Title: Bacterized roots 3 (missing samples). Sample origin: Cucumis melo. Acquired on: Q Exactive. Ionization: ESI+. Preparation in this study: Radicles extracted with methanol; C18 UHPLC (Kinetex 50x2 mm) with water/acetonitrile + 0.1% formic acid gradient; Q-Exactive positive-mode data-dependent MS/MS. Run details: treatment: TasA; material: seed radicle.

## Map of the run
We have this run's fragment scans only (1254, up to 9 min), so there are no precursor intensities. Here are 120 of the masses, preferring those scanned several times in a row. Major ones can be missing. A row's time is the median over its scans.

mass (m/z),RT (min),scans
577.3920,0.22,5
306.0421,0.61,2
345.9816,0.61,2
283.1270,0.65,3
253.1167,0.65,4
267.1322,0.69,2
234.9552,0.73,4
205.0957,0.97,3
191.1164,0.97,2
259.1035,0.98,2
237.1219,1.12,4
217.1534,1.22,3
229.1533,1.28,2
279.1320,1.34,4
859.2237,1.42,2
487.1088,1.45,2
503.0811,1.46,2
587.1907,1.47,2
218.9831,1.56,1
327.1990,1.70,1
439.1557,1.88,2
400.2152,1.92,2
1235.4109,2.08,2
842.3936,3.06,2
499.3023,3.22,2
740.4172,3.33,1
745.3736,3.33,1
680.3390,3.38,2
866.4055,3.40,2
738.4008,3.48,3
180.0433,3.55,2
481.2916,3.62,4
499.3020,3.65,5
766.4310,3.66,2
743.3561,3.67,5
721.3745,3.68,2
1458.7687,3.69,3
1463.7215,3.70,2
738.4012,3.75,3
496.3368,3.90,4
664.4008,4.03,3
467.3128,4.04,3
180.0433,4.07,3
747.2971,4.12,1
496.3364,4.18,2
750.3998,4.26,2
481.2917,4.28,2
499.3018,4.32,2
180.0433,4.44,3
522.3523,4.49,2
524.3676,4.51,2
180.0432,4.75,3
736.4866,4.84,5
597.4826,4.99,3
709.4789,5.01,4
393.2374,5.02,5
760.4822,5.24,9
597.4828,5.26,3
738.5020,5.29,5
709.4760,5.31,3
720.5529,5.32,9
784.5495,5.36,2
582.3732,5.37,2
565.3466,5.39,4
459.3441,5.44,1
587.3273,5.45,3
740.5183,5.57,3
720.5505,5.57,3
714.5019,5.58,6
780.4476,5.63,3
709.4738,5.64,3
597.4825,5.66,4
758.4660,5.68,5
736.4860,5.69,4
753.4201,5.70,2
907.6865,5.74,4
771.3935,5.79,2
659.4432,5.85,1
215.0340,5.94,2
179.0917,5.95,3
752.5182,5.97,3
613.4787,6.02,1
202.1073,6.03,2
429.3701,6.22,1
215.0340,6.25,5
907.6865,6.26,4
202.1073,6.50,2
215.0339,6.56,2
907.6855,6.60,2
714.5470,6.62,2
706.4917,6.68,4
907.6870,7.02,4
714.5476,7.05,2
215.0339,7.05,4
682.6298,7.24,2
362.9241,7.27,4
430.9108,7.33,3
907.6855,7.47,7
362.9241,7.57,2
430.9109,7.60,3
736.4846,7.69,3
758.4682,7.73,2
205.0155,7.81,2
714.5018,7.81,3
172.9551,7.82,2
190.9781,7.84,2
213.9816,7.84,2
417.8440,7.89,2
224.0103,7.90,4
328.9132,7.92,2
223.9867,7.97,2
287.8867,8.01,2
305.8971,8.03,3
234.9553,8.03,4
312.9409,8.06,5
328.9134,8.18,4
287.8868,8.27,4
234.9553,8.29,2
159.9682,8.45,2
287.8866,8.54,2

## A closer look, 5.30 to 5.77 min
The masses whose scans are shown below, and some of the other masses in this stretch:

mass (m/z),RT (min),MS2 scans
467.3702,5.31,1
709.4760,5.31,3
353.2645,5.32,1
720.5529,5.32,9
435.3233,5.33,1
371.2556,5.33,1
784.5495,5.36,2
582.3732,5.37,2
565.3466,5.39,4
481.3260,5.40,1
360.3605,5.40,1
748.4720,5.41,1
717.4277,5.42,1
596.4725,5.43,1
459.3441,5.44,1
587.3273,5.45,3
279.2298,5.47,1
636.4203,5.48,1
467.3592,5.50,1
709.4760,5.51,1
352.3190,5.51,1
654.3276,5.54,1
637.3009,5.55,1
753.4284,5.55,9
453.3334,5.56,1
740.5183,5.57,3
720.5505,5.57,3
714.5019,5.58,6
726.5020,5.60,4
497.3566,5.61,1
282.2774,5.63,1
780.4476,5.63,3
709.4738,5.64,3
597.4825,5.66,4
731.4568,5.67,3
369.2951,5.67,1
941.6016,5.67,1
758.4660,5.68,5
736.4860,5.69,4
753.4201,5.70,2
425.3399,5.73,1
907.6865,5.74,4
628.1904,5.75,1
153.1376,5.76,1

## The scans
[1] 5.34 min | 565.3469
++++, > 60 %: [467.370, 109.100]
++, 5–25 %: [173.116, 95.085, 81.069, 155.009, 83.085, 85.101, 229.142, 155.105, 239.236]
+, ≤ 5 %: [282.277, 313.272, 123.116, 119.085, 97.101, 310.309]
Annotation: Mass differences fit H3PO4 to 467.370. Fragments: 467.370 C28H51O5+, 173.116 C9H17O3+, 109.100 C8H13+, 95.085 C7H11+. Probably PA 25:1;O, C28H53O9P, as [M+H]+. Estimated probability 0.75.

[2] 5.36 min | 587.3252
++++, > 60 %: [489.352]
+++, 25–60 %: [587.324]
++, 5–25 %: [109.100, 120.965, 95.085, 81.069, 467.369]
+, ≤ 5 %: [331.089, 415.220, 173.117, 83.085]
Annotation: Elutes with scan 1, and the two masses fit one molecule, C28H53O9P, as [M+H]+ there and [M+Na]+ here. Assigned product ions: 489.352 C28H50NaO5+, 467.369 C26H52NaO5+, 331.089 C12H21NaO7P+, 109.100 C8H13+, 95.085 C7H11+, 81.069 C6H9+. Tentatively the lipid PA 25:1;O (C28H53O9P, [M+Na]+). Estimated probability 0.69.

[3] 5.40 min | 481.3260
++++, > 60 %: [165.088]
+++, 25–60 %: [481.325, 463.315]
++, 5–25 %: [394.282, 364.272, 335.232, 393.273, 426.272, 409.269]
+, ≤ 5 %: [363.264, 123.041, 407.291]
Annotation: Ion formula C29H46NaO4+; adduct and structure open. Another ion of the same compound would help confirm this. Estimated probability 0.97.

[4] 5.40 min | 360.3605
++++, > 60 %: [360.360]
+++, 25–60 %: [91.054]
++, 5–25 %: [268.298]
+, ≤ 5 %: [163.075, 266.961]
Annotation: [M]+ of C25H46N: Cetalkonium, CCCCCCCCCCCCCCCC[N+](C)(C)Cc1ccccc1, or an isomer much like it. Estimated probability 0.94. Likely class: Benzene and substituted derivatives.

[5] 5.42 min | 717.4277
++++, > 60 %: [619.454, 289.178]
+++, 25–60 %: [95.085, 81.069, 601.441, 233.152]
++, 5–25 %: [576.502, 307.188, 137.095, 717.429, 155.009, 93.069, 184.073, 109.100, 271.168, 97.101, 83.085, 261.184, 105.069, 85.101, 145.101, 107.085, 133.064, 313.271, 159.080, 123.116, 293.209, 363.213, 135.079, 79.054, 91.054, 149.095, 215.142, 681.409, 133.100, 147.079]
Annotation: Small ions: 137.095 C9H13O+, 109.100 C8H13+, 95.085 C7H11+, 93.069 C7H9+, 81.069 C6H9+. No confident formula. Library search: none.

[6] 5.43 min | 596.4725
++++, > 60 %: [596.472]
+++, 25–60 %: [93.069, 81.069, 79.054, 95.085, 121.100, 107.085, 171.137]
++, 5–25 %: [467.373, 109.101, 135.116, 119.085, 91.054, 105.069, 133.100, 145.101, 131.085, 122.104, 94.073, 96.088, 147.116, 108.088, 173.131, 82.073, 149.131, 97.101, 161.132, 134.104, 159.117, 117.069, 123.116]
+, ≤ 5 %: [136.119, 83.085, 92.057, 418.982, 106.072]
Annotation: Small ions: 121.100 C9H13+, 95.085 C7H11+, 93.069 C7H9+, 81.069 C6H9+, 79.054 C6H7+. No confident formula. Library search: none.

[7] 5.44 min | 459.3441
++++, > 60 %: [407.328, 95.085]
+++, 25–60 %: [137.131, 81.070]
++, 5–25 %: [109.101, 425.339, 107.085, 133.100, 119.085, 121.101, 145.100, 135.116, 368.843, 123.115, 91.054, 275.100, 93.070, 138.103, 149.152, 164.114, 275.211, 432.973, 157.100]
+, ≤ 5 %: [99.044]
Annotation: Fragments: 137.131 C10H17+, 109.101 C8H13+, 95.085 C7H11+, 81.070 C6H9+. Ion formula C29H47O4+; adduct and structure open. Estimated probability 0.99. Likely class: Steroids and steroid derivatives.

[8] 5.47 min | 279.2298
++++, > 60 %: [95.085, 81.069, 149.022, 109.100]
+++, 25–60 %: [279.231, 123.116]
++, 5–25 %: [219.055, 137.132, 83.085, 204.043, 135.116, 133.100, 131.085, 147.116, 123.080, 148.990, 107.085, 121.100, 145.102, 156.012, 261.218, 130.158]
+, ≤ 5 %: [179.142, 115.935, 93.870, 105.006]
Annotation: Fragments: 123.116 C9H15+, 109.100 C8H13+, 95.085 C7H11+, 81.069 C6H9+. Ion formula C18H31O2+; adduct and structure open. Estimated probability 1.00. Likely class: Fatty Acyls.

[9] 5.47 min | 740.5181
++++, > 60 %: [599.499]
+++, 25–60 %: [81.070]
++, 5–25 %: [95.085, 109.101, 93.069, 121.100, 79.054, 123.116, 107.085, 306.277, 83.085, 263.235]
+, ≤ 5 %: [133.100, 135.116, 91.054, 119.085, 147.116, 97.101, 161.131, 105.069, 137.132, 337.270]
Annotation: Fragment formulas: 599.499 C39H67O4+, 121.100 C9H13+, 109.101 C8H13+, 95.085 C7H11+, 93.069 C7H9+, 81.070 C6H9+. phosphatidylethanolamine; PE 36:4; C41H74NO8P; [M+H]+. Only the total of carbons and double bonds is known.

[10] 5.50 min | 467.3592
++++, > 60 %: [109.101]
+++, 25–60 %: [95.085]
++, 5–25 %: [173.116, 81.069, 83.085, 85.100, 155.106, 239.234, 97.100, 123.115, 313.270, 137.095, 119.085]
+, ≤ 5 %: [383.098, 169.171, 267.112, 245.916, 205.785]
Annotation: Small ions: 173.116 C9H17O3+, 109.101 C8H13+, 95.085 C7H11+, 83.085 C6H11+, 81.069 C6H9+. Tentative formulas, best first: C30H47N2O2+ 0.25. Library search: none.

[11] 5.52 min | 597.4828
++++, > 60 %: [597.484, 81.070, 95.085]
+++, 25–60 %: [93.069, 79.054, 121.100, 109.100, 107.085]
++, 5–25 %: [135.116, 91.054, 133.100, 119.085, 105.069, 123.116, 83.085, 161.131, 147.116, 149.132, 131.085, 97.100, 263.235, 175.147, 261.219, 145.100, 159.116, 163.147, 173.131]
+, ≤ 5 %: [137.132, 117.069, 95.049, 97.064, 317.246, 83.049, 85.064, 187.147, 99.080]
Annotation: Tentative composition C39H65O4+.

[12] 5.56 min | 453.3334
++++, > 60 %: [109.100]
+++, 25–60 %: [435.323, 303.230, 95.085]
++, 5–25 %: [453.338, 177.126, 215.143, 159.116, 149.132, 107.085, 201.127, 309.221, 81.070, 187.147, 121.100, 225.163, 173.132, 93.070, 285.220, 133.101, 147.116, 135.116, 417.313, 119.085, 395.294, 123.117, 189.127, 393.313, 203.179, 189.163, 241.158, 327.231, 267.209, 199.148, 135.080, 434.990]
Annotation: Fragments: 435.323 C30H43O2+, 303.230 C20H31O2+, 109.100 C8H13+, 95.085 C7H11+. Ion formula C30H45O3+; adduct and structure open. Estimated probability 1.00.

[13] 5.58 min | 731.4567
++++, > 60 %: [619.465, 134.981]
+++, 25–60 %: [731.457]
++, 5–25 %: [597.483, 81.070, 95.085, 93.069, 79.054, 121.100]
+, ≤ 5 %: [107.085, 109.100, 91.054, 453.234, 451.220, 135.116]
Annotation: Fragments: 134.981 CH5NaO4P+, 95.085 C7H11+, 81.070 C6H9+. Likely formula C40H69O8P ([M+Na]+, ion C40H69NaO8P+). Estimated probability 0.92. Likely class: Glycerophospholipids.

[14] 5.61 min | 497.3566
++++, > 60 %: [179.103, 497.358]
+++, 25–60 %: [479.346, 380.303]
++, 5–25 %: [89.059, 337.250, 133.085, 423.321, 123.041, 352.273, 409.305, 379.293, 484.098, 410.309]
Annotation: Mass differences fit H2O to 479.346. Small ions: 133.085 C6H13O3+, 89.059 C4H9O2+. No confident formula. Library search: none.

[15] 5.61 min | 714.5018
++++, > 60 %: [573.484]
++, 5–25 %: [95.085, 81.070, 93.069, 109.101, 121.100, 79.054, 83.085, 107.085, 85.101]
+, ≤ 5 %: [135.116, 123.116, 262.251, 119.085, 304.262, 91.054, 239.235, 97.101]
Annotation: phosphatidylethanolamine; PE 34:3; C39H72NO8P; [M+H]+. Only the total of carbons and double bonds is known.

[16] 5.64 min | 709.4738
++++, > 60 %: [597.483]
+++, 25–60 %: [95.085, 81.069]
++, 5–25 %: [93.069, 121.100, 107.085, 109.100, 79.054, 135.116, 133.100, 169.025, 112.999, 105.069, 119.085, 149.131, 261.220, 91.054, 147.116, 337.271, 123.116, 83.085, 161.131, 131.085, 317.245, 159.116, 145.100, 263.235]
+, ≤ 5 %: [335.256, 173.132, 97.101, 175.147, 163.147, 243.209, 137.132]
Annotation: Peaks explained: 597.483 C39H65O4+, 95.085 C7H11+. Tentatively CCC=CCC=CCC=CCCCCCCCC(=O)OC(COC(=O)CCCCCCCC=CCC=CCCCCC)COP(=O)(O)OC or a related isomer (C40H69O8P, [M+H]+). Estimated probability 0.56. Likely class: Glycerophospholipids.

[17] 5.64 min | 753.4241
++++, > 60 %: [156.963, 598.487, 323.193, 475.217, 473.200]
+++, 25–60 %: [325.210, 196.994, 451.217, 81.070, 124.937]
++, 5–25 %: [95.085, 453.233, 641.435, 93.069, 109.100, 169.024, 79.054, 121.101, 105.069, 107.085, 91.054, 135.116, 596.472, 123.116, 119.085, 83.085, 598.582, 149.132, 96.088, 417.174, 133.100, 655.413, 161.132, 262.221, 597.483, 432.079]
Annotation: Small ions: 109.100 C8H13+, 95.085 C7H11+, 93.069 C7H9+, 81.070 C6H9+, 79.054 C6H7+. No confident formula. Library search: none.

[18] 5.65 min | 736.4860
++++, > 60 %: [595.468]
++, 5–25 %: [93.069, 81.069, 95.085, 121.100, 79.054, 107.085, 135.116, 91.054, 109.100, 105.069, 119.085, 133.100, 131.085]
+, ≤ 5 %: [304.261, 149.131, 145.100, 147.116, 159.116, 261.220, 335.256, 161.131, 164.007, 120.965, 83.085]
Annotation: PE 36:6, C41H70NO8P, [M+H]+; phosphatidylethanolamine by its class-specific fragments.

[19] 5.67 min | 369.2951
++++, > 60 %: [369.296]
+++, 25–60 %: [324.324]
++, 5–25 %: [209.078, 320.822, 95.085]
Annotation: Ion formula C20H42NaO4+; adduct and structure open. Another ion of the same compound would help confirm this.

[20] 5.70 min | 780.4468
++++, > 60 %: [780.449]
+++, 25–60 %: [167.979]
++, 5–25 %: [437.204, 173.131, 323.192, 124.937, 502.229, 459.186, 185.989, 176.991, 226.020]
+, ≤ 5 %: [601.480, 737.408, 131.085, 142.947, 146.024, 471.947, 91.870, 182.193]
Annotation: Comes out with scan 18, and together they fit one molecule, C41H70NO8P, as [M+H]+ there and [M+2Na-H]+ here. Going by this scan only: Small ions: 173.131 C13H17+, 131.085 C10H11+. No confident formula. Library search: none.

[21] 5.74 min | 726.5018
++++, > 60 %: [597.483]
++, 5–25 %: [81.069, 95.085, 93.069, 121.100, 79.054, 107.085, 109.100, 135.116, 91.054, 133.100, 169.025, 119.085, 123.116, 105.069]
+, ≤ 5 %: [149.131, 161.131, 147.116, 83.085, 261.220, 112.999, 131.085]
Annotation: Tentatively CCC=CCC=CCC=CCCCCCCCC(=O)OC(COC(=O)CCCCCCCC=CCC=CCCCCC)COP(=O)(O)OC or a related isomer (C40H69O8P, [M+NH4]+). Estimated probability 0.66. Likely class: Glycerophospholipids.

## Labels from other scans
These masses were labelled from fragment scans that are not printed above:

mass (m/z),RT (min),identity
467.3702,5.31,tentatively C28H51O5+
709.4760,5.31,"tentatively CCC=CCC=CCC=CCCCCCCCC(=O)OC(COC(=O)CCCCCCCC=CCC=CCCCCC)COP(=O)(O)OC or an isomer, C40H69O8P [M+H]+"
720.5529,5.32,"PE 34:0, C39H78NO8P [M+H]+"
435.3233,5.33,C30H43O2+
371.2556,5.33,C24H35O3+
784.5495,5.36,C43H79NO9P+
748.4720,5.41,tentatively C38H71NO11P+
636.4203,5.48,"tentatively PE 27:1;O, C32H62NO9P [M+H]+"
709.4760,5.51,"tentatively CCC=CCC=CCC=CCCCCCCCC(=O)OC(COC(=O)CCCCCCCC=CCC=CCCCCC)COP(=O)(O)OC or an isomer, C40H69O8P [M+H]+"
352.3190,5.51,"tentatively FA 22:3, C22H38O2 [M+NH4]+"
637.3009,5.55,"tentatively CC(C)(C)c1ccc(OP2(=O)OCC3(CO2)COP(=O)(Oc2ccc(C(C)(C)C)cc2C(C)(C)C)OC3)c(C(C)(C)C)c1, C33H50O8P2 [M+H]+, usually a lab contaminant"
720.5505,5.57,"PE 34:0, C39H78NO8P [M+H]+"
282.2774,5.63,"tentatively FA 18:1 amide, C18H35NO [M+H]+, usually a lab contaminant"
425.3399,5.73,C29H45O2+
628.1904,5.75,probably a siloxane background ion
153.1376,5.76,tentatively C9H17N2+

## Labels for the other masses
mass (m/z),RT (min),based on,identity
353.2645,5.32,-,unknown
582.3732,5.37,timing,probably [M+NH4]+ of the molecule that gives 565.3466 (likely PA 25:1;O)
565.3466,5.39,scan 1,"likely PA 25:1;O, C28H53O9P [M+H]+"
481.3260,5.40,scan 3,probably C29H46NaO4+
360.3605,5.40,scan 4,"Cetalkonium or an isomer, C25H46N [M]+, usually a lab contaminant"
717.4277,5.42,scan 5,unknown
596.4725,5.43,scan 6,unknown
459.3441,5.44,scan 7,C29H47O4+
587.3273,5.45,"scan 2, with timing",probably [M+Na]+ of the molecule that gives 565.3466 (likely PA 25:1;O)
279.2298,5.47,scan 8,C18H31O2+
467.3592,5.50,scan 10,unknown
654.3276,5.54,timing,"probably [M+NH4]+ of the molecule that gives 637.3009 (C33H50O8P2), usually a lab contaminant"
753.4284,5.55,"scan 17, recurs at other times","unknown (perhaps background, or a peak's tail)"
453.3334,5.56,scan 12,C30H45O3+
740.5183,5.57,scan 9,"PE 36:4, C41H74NO8P [M+H]+"
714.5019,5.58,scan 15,"PE 34:3, C39H72NO8P [M+H]+"
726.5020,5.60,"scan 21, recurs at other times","tentatively CCC=CCC=CCC=CCCCCCCCC(=O)OC(COC(=O)CCCCCCCC=CCC=CCCCCC)COP(=O)(O)OC or an isomer, C40H69O8P [M+NH4]+ (perhaps background, or a peak's tail)"
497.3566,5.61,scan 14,unknown
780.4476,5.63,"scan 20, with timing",probably [M+2Na-H]+ of the molecule that gives 736.4860 (PE 36:6)
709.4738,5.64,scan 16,"tentatively CCC=CCC=CCC=CCCCCCCCC(=O)OC(COC(=O)CCCCCCCC=CCC=CCCCCC)COP(=O)(O)OC or an isomer, C40H69O8P [M+H]+"
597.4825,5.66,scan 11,tentatively C39H65O4+
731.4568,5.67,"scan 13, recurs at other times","probably C40H69O8P [M+Na]+ (perhaps background, or a peak's tail)"
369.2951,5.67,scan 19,probably C20H42NaO4+
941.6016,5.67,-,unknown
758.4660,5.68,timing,probably [M+Na]+ of the molecule that gives 736.4860 (PE 36:6)
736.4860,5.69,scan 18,"PE 36:6, C41H70NO8P [M+H]+"
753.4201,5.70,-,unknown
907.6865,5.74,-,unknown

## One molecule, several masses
- At 5.39 min, 3 masses probably come from one molecule, likely PA 25:1;O (C28H53O9P): 565.3466 [M+H]+, 587.3273 [M+Na]+ and 582.3732 [M+NH4]+.
- At 5.55 min, 2 masses probably come from one molecule, tentatively CC(C)(C)c1ccc(OP2(=O)OCC3(CO2)COP(=O)(Oc2ccc(C(C)(C)C)cc2C(C)(C)C)OC3)c(C(C)(C)C)c1 (C33H50O8P2), usually a lab contaminant: 637.3009 [M+H]+ and 654.3276 [M+NH4]+.
- At 5.69 min, 3 masses probably come from one molecule, PE 36:6 (C41H70NO8P): 736.4860 [M+H]+, 758.4660 [M+Na]+ and 780.4476 [M+2Na-H]+.